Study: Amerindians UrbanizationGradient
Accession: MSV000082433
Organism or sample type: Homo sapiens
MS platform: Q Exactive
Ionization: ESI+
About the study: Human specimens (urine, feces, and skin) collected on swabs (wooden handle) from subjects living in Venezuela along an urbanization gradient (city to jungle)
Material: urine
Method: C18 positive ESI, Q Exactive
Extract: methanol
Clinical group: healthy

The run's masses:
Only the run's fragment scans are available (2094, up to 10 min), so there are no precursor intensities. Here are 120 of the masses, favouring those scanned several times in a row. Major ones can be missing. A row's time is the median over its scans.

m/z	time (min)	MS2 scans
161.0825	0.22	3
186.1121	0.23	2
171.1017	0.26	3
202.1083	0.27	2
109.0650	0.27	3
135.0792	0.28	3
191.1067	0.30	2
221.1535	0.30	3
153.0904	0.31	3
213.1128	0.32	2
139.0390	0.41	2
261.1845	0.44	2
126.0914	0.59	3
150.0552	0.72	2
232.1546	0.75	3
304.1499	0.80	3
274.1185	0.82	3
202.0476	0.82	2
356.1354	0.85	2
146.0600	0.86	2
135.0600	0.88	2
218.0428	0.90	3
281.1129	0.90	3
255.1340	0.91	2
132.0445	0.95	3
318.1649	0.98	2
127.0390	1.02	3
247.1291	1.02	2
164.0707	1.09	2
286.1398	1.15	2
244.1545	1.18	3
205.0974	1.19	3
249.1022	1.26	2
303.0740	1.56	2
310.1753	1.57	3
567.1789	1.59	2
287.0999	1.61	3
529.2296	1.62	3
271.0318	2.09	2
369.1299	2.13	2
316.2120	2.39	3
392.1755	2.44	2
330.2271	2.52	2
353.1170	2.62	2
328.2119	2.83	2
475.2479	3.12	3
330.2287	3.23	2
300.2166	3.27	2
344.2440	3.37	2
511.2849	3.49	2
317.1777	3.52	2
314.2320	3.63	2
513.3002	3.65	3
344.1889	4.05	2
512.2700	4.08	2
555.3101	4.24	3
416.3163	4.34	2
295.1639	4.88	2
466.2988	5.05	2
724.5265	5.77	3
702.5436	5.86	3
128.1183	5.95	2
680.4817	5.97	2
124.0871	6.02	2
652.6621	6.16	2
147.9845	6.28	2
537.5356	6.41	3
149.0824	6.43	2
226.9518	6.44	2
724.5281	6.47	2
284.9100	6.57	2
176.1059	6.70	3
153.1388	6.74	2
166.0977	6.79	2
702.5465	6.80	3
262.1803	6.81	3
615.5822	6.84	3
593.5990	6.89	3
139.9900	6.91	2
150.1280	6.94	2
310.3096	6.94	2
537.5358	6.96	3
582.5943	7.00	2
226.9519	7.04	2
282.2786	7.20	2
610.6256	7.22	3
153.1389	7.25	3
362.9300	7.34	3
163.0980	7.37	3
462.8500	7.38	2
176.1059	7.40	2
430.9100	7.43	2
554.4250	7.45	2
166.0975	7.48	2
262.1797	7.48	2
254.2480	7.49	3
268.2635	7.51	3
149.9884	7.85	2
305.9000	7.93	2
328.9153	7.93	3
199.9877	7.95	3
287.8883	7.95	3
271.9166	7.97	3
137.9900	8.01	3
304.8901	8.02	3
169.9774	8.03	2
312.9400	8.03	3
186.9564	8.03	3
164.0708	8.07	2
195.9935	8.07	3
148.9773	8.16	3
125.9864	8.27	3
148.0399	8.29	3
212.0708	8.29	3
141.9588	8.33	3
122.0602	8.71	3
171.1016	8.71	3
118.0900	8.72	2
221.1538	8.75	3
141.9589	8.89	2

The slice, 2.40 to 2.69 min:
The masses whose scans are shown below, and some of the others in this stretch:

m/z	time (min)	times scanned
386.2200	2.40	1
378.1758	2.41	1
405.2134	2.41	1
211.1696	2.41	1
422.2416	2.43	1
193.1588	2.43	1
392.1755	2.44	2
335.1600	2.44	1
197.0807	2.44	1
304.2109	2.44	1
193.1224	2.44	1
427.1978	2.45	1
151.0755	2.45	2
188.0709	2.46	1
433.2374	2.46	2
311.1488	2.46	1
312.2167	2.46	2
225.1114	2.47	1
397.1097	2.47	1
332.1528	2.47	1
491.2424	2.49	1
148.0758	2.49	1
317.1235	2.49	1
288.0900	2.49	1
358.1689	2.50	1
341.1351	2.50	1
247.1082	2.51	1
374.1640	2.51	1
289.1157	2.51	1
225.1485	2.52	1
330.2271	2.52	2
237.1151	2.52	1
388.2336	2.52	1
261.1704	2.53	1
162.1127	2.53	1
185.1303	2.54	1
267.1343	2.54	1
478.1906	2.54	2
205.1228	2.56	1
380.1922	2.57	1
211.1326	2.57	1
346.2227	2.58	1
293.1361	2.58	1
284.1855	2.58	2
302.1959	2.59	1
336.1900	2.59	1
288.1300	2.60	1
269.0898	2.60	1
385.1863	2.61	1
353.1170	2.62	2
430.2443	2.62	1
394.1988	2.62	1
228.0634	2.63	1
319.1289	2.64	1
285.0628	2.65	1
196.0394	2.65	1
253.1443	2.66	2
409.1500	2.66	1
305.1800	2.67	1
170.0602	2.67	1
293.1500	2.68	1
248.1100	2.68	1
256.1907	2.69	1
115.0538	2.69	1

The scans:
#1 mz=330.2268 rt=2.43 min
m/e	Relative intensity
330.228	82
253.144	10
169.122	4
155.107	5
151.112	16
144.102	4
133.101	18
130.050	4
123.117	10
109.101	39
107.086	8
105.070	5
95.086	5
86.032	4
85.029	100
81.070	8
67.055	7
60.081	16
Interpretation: CAR 10:1;O, C17H31NO5, [M+H]+; acylcarnitine by its class-specific fragments. The places of the oxygens and of any double bond are not determined.
Peak assignments:
60.081 = C3H10N+
67.055 = C5H7+
81.070 = C6H9+
85.029 = C4H5O2+
95.086 = C7H11+
105.070 = C8H9+
107.086 = C8H11+
109.101 = C8H13+
123.117 = C9H15+
133.101 = C10H13+
144.102 = C7H14NO2+
151.112 = C10H15O+
155.107 = C9H15O2+
253.144 = C14H21O4+
330.228 = C17H32NO5+ precursor

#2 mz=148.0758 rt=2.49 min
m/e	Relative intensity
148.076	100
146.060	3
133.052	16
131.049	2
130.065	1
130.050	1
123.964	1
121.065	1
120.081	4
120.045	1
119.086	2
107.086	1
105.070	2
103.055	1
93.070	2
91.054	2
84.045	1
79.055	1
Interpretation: Composition C9H10NO+; not identified further.
Peak assignments:
79.055 = C6H7+ loss of C3H3NO
84.045 = C4H6NO+ loss of C5H4
91.054 = C7H7+ loss of C2H3NO
93.070 = C7H9+ loss of C2HNO
103.055 = C8H7+ loss of CH3NO
105.070 = C8H9+ loss of HNCO
120.045 = C7H6NO+ loss of C2H4
120.081 = C8H10N+ loss of CO
121.065 = C8H9O+ loss of HCN
130.065 = C9H8N+ loss of H2O
131.049 = C9H7O+ loss of NH3
133.052 = C8H7NO+•
148.076 = C9H10NO+ precursor

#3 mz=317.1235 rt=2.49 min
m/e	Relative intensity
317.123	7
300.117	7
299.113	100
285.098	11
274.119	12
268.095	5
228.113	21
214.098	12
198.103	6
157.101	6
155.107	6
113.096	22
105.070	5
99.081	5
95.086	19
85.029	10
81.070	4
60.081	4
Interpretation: C15H17N4O4+; most likely C15H16N4O4 as [M+H]+. No structure assigned. Class: Pteridines and derivatives.
Peak assignments:
60.081 = C3H10N+
81.070 = C6H9+
85.029 = C4H5O2+
95.086 = C7H11+
99.081 = C6H11O+
105.070 = C8H9+
113.096 = C7H13O+
157.101 = C12H13+
198.103 = C12H12N3+
214.098 = C12H12N3O+
228.113 = C13H14N3O+ loss of C2H3NO3
274.119 = C14H16N3O3+ loss of HNCO
285.098 = C14H13N4O3+ loss of CH4O
299.113 = C15H15N4O3+ loss of H2O
317.123 = C15H17N4O4+ precursor

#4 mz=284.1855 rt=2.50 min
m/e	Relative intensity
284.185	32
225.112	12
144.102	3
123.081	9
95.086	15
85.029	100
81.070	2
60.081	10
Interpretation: CAR 8:2, C15H25NO4, [M+H]+; acylcarnitine by its class-specific fragments. Double-bond position and branching are not determined.
Peak assignments:
60.081 = C3H10N+
85.029 = C4H5O2+
95.086 = C7H11+
123.081 = C8H11O+
225.112 = C12H17O4+ loss of C3H9N
284.185 = C15H26NO4+ precursor

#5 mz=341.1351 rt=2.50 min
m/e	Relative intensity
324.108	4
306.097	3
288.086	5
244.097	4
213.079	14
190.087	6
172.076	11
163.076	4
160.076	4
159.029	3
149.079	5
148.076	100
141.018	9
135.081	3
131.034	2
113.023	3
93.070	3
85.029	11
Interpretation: C15H21N2O7+; most likely C15H17NO7 as [M+NH4]+. No structure assigned.
Peak assignments:
85.029 = C4H5O2+
141.018 = C6H5O4+
148.076 = C9H10NO+
163.076 = C10H11O2+
172.076 = C11H10NO+
190.087 = C11H12NO2+
213.079 = C13H11NO2+•
244.097 = C14H14NO3+
288.086 = C15H14NO5+ loss of 2 H2O + NH3
324.108 = C15H18NO7+ loss of NH3

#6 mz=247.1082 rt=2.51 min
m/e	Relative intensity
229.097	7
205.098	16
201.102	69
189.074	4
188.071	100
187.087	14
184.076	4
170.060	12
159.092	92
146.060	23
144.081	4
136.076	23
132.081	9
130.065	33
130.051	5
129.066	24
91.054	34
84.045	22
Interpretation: [M+H]+, C13H14N2O3, CC(=O)NC(Cc1c[nH]c2ccccc12)C(=O)O, N-Acetyltryptophan [level 2] Regioisomers cannot be ruled out by MS2.
Peak assignments:
130.065 = C9H8N+ indolylmethyl (quinolinium)
132.081 = C9H10N+
144.081 = C10H10N+
146.060 = C9H8NO+
159.092 = C10H11N2+ tryptophan immonium
170.060 = C11H8NO+ loss of C2H7NO2
184.076 = C12H10NO+ loss of CH5NO2
187.087 = C11H11N2O+ loss of C2H4O2
188.071 = C11H10NO2+ loss of C2H5NO
201.102 = C12H13N2O+ loss of CH2O2
205.098 = C11H13N2O2+ loss of C2H2O
229.097 = C13H13N2O2+ loss of H2O

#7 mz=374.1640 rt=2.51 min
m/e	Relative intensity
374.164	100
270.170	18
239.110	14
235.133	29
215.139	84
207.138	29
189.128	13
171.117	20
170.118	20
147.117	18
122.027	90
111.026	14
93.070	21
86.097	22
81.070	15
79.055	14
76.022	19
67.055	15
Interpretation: Composition C17H28NO6S+; not identified further. Class: Carboxylic acids and derivatives.
Peak assignments:
67.055 = C5H7+
76.022 = C2H6NS+
79.055 = C6H7+
81.070 = C6H9+
86.097 = C5H12N+
93.070 = C7H9+
111.026 = C6H7S+
122.027 = C3H8NO2S+
147.117 = C11H15+
170.118 = C9H16NO2+
171.117 = C13H15+
189.128 = C13H17O+
207.138 = C13H19O2+
235.133 = C14H19O3+
239.110 = C13H19O2S+
270.170 = C14H24NO4+
374.164 = C17H28NO6S+ precursor

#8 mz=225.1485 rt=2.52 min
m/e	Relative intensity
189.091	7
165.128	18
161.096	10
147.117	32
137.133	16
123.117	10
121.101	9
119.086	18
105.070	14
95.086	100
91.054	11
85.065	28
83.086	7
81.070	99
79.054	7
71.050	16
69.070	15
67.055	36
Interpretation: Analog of Jasmonic acid (CCC=CCC1C(=O)CCC1CC(=O)O); mass difference +14.0157, +CH2. So [M+H]+ of C13H20O3. Treat the relationship as a lead only.
Peak assignments:
67.055 = C5H7+
69.070 = C5H9+
71.050 = C4H7O+
79.054 = C6H7+
81.070 = C6H9+
83.086 = C6H11+
85.065 = C5H9O+
91.054 = C7H7+
95.086 = C7H11+
105.070 = C8H9+
119.086 = C9H11+
121.101 = C9H13+
123.117 = C9H15+
137.133 = C10H17+ loss of C3H4O3
147.117 = C11H15+ loss of C2H6O3
165.128 = C11H17O+ loss of C2H4O2

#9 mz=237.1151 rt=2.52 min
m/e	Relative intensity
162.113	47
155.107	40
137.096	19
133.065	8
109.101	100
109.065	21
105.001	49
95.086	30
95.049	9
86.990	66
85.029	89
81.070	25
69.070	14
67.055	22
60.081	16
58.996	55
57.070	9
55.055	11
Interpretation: Composition C13H17O4+; not identified further.
Peak assignments:
55.055 = C4H7+
57.070 = C4H9+
67.055 = C5H7+
69.070 = C5H9+
81.070 = C6H9+
85.029 = C4H5O2+
95.049 = C6H7O+
95.086 = C7H11+
109.065 = C7H9O+
109.101 = C8H13+
133.065 = C9H9O+
137.096 = C9H13O+
155.107 = C9H15O2+ loss of C4H2O2

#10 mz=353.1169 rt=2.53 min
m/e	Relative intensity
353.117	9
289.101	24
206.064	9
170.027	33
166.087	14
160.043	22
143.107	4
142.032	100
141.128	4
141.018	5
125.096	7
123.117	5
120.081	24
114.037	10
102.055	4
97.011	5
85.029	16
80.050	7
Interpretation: Composition C16H21N2O5S+; not identified further. Class: Carboxylic acids and derivatives.
Peak assignments:
80.050 = C5H6N+
85.029 = C4H5O2+
97.011 = C5H5S+
114.037 = C5H8NS+
120.081 = C8H10N+
123.117 = C9H15+
125.096 = C8H13O+
141.018 = C6H5O4+
141.128 = C9H17O+
142.032 = C6H8NOS+
143.107 = C8H15O2+
160.043 = C6H10NO2S+
166.087 = C9H12NO2+
170.027 = C7H8NO2S+
206.064 = C11H12NOS+
289.101 = C15H17N2O2S+ loss of CH2O2 + H2O
353.117 = C16H21N2O5S+ precursor
Chance of each structure for C16H22N2O6S [M+H-H2O]+:
O=C(O)CCC(O)NC(CS)C(=O)NC(Cc1ccccc1)C(=O)O (in silico), p=0.13
something else, p=0.87

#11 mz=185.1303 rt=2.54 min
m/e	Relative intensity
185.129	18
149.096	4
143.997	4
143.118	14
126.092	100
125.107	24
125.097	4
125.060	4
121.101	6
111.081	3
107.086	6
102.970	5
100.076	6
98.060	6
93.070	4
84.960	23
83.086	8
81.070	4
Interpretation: Small ions: 143.118 C7H15N2O+, 126.092 C7H12NO+, 125.107 C7H13N2+, 121.101 C9H13+, 107.086 C8H11+, 100.076 C5H10NO+, 98.060 C5H8NO+, 83.086 C6H11+. Formula: undetermined. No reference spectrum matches.

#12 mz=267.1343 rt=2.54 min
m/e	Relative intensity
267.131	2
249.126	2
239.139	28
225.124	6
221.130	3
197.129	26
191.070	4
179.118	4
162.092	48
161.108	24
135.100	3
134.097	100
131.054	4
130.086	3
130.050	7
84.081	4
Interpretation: C13H19N2O4+; most likely C13H18N2O4 as [M+H]+. No structure assigned. Class: Carboxylic acids and derivatives.
Peak assignments:
130.050 = C5H8NO3+
134.097 = C9H12N+
161.108 = C10H13N2+
162.092 = C10H12NO+
179.118 = C10H15N2O+ loss of C3H4O3
191.070 = C11H11O3+ loss of C2H8N2O
197.129 = C10H17N2O2+ loss of C3H2O2
225.124 = C11H17N2O3+ loss of C2H2O
239.139 = C12H19N2O3+ loss of CO
267.131 = C13H19N2O4+ precursor
Chance of each structure for C13H18N2O4 [M+H]+:
CC(=O)NC(CCCCn1cccc1C=O)C(=O)O (in silico), p=0.19
something else, p=0.81

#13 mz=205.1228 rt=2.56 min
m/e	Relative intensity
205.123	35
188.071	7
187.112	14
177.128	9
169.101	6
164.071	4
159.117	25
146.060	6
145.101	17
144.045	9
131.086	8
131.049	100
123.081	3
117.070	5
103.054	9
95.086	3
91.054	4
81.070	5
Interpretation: Composition C13H17O2+; not identified further.
Peak assignments:
81.070 = C6H9+
91.054 = C7H7+
103.054 = C8H7+
117.070 = C9H9+ loss of C4H8O2
131.049 = C9H7O+ loss of C4H10O
131.086 = C10H11+ loss of C3H6O2
145.101 = C11H13+ loss of C2H4O2
159.117 = C12H15+ loss of CH2O2
169.101 = C13H13+ loss of 2 H2O
177.128 = C12H17O+ loss of CO
187.112 = C13H15O+ loss of H2O
205.123 = C13H17O2+ precursor

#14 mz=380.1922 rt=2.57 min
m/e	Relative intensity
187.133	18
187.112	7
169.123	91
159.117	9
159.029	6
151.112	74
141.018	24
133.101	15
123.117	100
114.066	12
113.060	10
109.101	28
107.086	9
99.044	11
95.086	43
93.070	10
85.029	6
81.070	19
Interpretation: C16H30NO9+; most likely C16H26O9 as [M+NH4]+. No structure assigned.
Peak assignments:
81.070 = C6H9+
85.029 = C4H5O2+
93.070 = C7H9+
95.086 = C7H11+
99.044 = C5H7O2+
107.086 = C8H11+
109.101 = C8H13+
113.060 = C6H9O2+
123.117 = C9H15+
133.101 = C10H13+
141.018 = C6H5O4+
151.112 = C10H15O+
159.029 = C6H7O5+
159.117 = C12H15+
169.123 = C10H17O2+
187.112 = C13H15O+
187.133 = C10H19O3+

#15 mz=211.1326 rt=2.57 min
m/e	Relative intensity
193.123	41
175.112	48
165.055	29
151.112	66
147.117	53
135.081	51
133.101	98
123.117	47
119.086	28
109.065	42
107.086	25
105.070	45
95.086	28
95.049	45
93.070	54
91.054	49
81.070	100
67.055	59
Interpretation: Composition C12H19O3+; not identified further.
Peak assignments:
67.055 = C5H7+
81.070 = C6H9+
91.054 = C7H7+
93.070 = C7H9+
95.049 = C6H7O+
95.086 = C7H11+
105.070 = C8H9+
107.086 = C8H11+
109.065 = C7H9O+
119.086 = C9H11+ loss of C3H8O3
123.117 = C9H15+ loss of C3H4O3
133.101 = C10H13+ loss of C2H6O3
135.081 = C9H11O+ loss of C3H8O2
147.117 = C11H15+ loss of CH2O2 + H2O
151.112 = C10H15O+ loss of C2H4O2
175.112 = C12H15O+ loss of 2 H2O
193.123 = C12H17O2+ loss of H2O

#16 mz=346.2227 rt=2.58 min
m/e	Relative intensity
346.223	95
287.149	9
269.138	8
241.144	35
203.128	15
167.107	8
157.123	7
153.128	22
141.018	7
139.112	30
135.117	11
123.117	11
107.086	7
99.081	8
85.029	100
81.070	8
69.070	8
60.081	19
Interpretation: acylcarnitine; CAR 10:1;O2; C17H31NO6; [M+H]+. The places of the oxygens and of any double bond are not determined.
Peak assignments:
60.081 = C3H10N+
69.070 = C5H9+
81.070 = C6H9+
85.029 = C4H5O2+
99.081 = C6H11O+
107.086 = C8H11+
123.117 = C9H15+
135.117 = C10H15+
139.112 = C9H15O+
141.018 = C6H5O4+
153.128 = C10H17O+
157.123 = C9H17O2+
167.107 = C10H15O2+
203.128 = C10H19O4+
241.144 = C13H21O4+
269.138 = C14H21O5+
287.149 = C14H23O6+ loss of C3H9N
346.223 = C17H32NO6+ precursor

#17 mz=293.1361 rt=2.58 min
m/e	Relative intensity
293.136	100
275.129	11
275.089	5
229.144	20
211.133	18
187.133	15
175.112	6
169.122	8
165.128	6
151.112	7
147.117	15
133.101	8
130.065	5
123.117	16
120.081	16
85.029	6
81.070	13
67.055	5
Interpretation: Small ions: 169.122 C10H17O2+, 165.128 C11H17O+, 151.112 C10H15O+, 147.117 C11H15+, 133.101 C10H13+, 130.065 C9H8N+, 123.117 C9H15+, 120.081 C8H10N+, 85.029 C4H5O2+, 81.070 C6H9+, 67.055 C5H7+. Tentative formulas, best first: C14H22NaO5+ 0.35. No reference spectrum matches.

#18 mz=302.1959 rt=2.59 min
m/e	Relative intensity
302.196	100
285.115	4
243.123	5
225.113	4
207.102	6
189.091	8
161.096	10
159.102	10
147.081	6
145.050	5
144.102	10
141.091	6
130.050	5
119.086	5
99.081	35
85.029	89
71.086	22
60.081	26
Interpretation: CAR 8:1;O, C15H27NO5, [M+H]+; acylcarnitine by its class-specific fragments.
Peak assignments:
60.081 = C3H10N+
71.086 = C5H11+
85.029 = C4H5O2+
99.081 = C6H11O+
119.086 = C9H11+
130.050 = C5H8NO3+
141.091 = C8H13O2+
144.102 = C7H14NO2+
145.050 = C6H9O4+
147.081 = C10H11O+
159.102 = C8H15O3+
161.096 = C11H13O+
189.091 = C12H13O2+
207.102 = C12H15O3+
225.113 = C12H17O4+
243.123 = C12H19O5+ loss of C3H9N
302.196 = C15H28NO5+ precursor

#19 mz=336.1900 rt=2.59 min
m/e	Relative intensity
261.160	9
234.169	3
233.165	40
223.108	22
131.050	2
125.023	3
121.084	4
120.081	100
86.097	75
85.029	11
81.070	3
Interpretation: C17H26N3O4+; most likely C17H25N3O4 as [M+H]+. No structure assigned. Class: Polypeptides.
Peak assignments:
85.029 = C4H5O2+
86.097 = C5H12N+
120.081 = C8H10N+
223.108 = C11H15N2O3+
233.165 = C14H21N2O+
261.160 = C15H21N2O2+ loss of C2H5NO2
Chance of each structure for C17H25N3O4 [M+H]+:
Ile-Phe-Gly, CCC(C)C(N)C(=O)NC(Cc1ccccc1)C(=O)NCC(=O)O, p=0.48
something else, p=0.52

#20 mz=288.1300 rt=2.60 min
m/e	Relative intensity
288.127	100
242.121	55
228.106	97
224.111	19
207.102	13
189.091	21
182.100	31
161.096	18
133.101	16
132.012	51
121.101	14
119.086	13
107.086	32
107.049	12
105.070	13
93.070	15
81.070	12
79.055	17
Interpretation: Small ions: 133.101 C10H13+, 119.086 C9H11+, 107.049 C7H7O+, 81.070 C6H9+, 79.055 C6H7+. Formula: undetermined. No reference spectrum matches.

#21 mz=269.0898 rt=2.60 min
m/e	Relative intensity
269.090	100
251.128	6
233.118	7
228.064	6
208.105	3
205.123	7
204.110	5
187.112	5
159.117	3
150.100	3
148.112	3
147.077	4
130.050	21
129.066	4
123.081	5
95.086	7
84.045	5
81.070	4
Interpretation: C13H14N2NaO3+; most likely C13H14N2O3 as [M+Na]+. No structure assigned. A better scan would help confirm this.
Peak assignments:
81.070 = C6H9+
84.045 = C4H6NO+
95.086 = C7H11+
123.081 = C8H11O+
129.066 = C5H9N2O2+
130.050 = C5H8NO3+
147.077 = C5H11N2O3+
148.112 = C10H14N+
228.064 = C11H11NNaO3+ loss of C2H3N
269.090 = C13H14N2NaO3+ precursor
Chance of each structure for C13H14N2O3 [M+Na]+:
Antineoplaston A10, O=C1CCC(NC(=O)Cc2ccccc2)C(=O)N1, p=0.19
something else, p=0.81

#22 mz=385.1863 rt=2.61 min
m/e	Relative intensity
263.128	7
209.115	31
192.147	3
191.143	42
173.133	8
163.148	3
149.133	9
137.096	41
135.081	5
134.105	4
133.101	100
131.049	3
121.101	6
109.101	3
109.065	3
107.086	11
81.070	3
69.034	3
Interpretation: C19H29O8+; most likely C19H28O8 as [M+H]+. No structure assigned. Class: Fatty Acyls.
Peak assignments:
107.086 = C8H11+
121.101 = C9H13+
133.101 = C10H13+
135.081 = C9H11O+
137.096 = C9H13O+
149.133 = C11H17+
173.133 = C13H17+
191.143 = C13H19O+
263.128 = C15H19O4+
Chance of each structure for C19H28O8 [M+H]+:
CC1=CC(=O)CC(C)(C)C1C=CC(C)OC1OC(C(=O)O)C(O)C(O)C1O (in silico), p=0.13
something else, p=0.87

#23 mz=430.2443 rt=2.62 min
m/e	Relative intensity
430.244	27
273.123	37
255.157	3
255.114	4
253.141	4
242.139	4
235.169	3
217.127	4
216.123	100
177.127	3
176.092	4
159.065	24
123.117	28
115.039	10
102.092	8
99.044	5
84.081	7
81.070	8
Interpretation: [M+H]+ of C21H35NO8, probably COC(=O)CCC(=O)OCCN1C(C)(C)CC(OC(=O)CCC(=O)OC)CC1(C)C.
Peak assignments:
81.070 = C6H9+
84.081 = C5H10N+ tetrahydropyridinium (piperidine type)
99.044 = C5H7O2+
102.092 = C5H12NO+
115.039 = C5H7O3+
123.117 = C9H15+
159.065 = C7H11O4+
176.092 = C7H14NO4+
216.123 = C10H18NO4+
430.244 = C21H36NO8+ precursor
Chance of each structure for C21H35NO8 [M+H]+:
COC(=O)CCC(=O)OCCN1C(C)(C)CC(OC(=O)CCC(=O)OC)CC1(C)C, p=0.76
something else, p=0.24

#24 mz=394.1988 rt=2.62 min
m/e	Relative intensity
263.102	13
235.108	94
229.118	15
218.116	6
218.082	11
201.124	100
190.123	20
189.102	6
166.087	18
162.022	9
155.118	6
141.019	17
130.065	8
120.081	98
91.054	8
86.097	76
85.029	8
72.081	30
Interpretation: Tentatively Leu-Phe-Asp, CC(C)CC(N)C(=O)NC(Cc1ccccc1)C(=O)NC(CC(=O)O)C(=O)O or a related isomer (C19H27N3O6, [M+H]+).
Peak assignments:
72.081 = C4H10N+
85.029 = C4H5O2+
86.097 = C5H12N+
91.054 = C7H7+
120.081 = C8H10N+
130.065 = C9H8N+
141.019 = C6H5O4+
155.118 = C8H15N2O+
166.087 = C9H12NO2+
189.102 = C11H13N2O+
190.123 = C12H16NO+
201.124 = C9H17N2O3+
218.082 = C12H12NO3+
229.118 = C10H17N2O4+
235.108 = C12H15N2O3+
263.102 = C13H15N2O4+

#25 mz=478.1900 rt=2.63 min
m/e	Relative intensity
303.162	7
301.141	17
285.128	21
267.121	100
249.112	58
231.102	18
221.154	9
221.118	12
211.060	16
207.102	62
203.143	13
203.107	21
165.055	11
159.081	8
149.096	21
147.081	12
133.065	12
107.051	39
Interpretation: C20H32NO12+; most likely C20H28O12 as [M+NH4]+. No structure assigned.
Peak assignments:
133.065 = C9H9O+
147.081 = C10H11O+
149.096 = C10H13O+
159.081 = C11H11O+
165.055 = C9H9O3+
203.107 = C13H15O2+
203.143 = C14H19O+
207.102 = C12H15O3+
211.060 = C10H11O5+
221.118 = C13H17O3+
221.154 = C14H21O2+
231.102 = C14H15O3+
249.112 = C14H17O4+

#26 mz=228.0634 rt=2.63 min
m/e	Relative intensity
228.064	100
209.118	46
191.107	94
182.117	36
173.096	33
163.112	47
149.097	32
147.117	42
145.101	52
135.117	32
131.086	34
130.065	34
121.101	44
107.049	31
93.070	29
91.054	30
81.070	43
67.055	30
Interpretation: Composition C11H11NNaO3+; not identified further. This ion alone may not settle the call.

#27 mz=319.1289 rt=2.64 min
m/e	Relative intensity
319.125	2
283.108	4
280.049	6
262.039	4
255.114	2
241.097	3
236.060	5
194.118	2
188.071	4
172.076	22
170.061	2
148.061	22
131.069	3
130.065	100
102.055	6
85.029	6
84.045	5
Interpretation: [M+H]+ of C16H18N2O5, probably 2-[3-(1H-indol-3-yl)propanoylamino]pentanedioic acid, O=C(O)CCC(NC(=O)CCc1c[nH]c2ccccc12)C(=O)O. Class: Carboxylic acids and derivatives.
Peak assignments:
84.045 = C4H6NO+
85.029 = C4H5O2+
102.055 = C4H8NO2+
130.065 = C9H8N+ indolylmethyl (quinolinium)
148.061 = C5H10NO4+
172.076 = C11H10NO+
188.071 = C11H10NO2+
283.108 = C16H15N2O3+ loss of 2 H2O
Chance of each structure for C16H18N2O5 [M+H]+:
2-[3-(1H-indol-3-yl)propanoylamino]pentanedioic acid, O=C(O)CCC(NC(=O)CCc1c[nH]c2ccccc12)C(=O)O, p=0.73
2-(3-indol-1-ylpropanoylamino)pentanedioic acid, O=C(O)CCC(NC(=O)CCn1ccc2ccccc21)C(=O)O, p=0.04
something else, p=0.23

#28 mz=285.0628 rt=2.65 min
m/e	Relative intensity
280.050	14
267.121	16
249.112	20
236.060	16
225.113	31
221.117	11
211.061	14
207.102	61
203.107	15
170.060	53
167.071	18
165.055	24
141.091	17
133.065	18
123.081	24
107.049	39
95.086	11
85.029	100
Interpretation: Comes out with scan 21, and together they fit one molecule, C13H14N2O3, as [M+Na]+ there and [M+K]+ here. Without that clue: Small ions: 141.091 C8H13O2+, 123.081 C8H11O+, 107.049 C7H7O+, 95.086 C7H11+, 85.029 C4H5O2+. Formula: undetermined. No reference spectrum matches.

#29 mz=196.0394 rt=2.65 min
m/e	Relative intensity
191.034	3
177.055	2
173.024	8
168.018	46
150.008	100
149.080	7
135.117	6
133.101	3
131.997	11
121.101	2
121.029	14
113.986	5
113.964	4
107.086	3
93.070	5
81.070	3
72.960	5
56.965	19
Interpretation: Reads as calcium adduct ion (CaC6H10N3O2+).

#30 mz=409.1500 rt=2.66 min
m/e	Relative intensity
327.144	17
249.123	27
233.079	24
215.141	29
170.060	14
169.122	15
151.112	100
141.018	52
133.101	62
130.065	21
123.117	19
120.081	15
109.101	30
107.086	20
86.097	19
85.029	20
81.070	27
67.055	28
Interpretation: Small ions: 169.122 C10H17O2+, 151.112 C10H15O+, 133.101 C10H13+, 130.065 C9H8N+, 123.117 C9H15+, 120.081 C8H10N+, 109.101 C8H13+, 107.086 C8H11+, 86.097 C5H12N+, 85.029 C4H5O2+, 81.070 C6H9+, 67.055 C5H7+. Formula: undetermined. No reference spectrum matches.

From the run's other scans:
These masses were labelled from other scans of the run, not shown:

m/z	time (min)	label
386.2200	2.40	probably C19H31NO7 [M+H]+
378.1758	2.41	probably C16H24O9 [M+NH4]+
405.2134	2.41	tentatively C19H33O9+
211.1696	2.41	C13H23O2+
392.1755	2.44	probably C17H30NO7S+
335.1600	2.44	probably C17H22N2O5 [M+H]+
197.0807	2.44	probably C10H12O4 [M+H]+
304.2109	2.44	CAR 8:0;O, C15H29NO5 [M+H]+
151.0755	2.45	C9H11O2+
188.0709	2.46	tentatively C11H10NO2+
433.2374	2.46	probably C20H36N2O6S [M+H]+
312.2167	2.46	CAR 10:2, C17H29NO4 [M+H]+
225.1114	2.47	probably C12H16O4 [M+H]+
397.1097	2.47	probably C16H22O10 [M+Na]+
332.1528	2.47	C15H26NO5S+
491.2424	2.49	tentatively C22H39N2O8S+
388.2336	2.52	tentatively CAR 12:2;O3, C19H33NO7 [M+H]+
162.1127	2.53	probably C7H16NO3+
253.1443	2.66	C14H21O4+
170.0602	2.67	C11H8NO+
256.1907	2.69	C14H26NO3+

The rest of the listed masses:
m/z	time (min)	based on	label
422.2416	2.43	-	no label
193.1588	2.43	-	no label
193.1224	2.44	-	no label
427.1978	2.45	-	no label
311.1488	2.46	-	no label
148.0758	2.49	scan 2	C9H10NO+
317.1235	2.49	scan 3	probably C15H16N4O4 [M+H]+
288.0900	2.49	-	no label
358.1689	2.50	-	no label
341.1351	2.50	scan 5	probably C15H17NO7 [M+NH4]+
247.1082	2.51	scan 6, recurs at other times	putatively N-Acetyltryptophan, C13H14N2O3 [M+H]+ (perhaps background, or a peak's tail)
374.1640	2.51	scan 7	C17H28NO6S+
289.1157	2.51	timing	probably [M+Na]+ of the molecule that gives 267.1343 (C13H18N2O4)
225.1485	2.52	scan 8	probably C13H20O3 [M+H]+
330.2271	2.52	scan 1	CAR 10:1;O, C17H31NO5 [M+H]+
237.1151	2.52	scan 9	C13H17O4+
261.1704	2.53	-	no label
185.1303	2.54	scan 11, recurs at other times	no label (perhaps background, or a peak's tail)
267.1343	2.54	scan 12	probably C13H18N2O4 [M+H]+
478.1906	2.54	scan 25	probably C20H28O12 [M+NH4]+
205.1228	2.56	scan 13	C13H17O2+
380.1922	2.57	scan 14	probably C16H26O9 [M+NH4]+
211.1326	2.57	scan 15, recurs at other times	C12H19O3+ (perhaps background, or a peak's tail)
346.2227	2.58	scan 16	CAR 10:1;O2, C17H31NO6 [M+H]+
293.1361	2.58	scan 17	no label
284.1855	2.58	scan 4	CAR 8:2, C15H25NO4 [M+H]+
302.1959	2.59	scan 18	CAR 8:1;O, C15H27NO5 [M+H]+
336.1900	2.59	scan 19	probably C17H25N3O4 [M+H]+
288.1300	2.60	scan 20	no label
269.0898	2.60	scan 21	probably C13H14N2O3 [M+Na]+
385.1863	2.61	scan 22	probably C19H28O8 [M+H]+
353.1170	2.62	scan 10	C16H21N2O5S+
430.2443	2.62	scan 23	likely COC(=O)CCC(=O)OCCN1C(C)(C)CC(OC(=O)CCC(=O)OC)CC1(C)C, C21H35NO8 [M+H]+, usually a lab contaminant
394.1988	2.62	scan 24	tentatively Leu-Phe-Asp or an isomer, C19H27N3O6 [M+H]+
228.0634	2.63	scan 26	probably C11H11NNaO3+
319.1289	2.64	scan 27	likely 2-[3-(1H-indol-3-yl)propanoylamino]pentanedioic acid, C16H18N2O5 [M+H]+
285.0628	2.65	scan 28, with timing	probably [M+K]+ of the molecule that gives 269.0898 (C13H14N2O3)
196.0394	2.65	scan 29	probably a calcium adduct ion
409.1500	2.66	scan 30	no label
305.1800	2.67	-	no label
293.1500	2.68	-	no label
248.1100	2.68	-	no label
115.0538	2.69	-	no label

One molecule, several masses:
- At 2.54 min, 2 masses probably come from one molecule, C13H18N2O4: 267.1343 [M+H]+ and 289.1157 [M+Na]+.
- At 2.60 min, 2 masses probably come from one molecule, C13H14N2O3: 269.0898 [M+Na]+ and 285.0628 [M+K]+.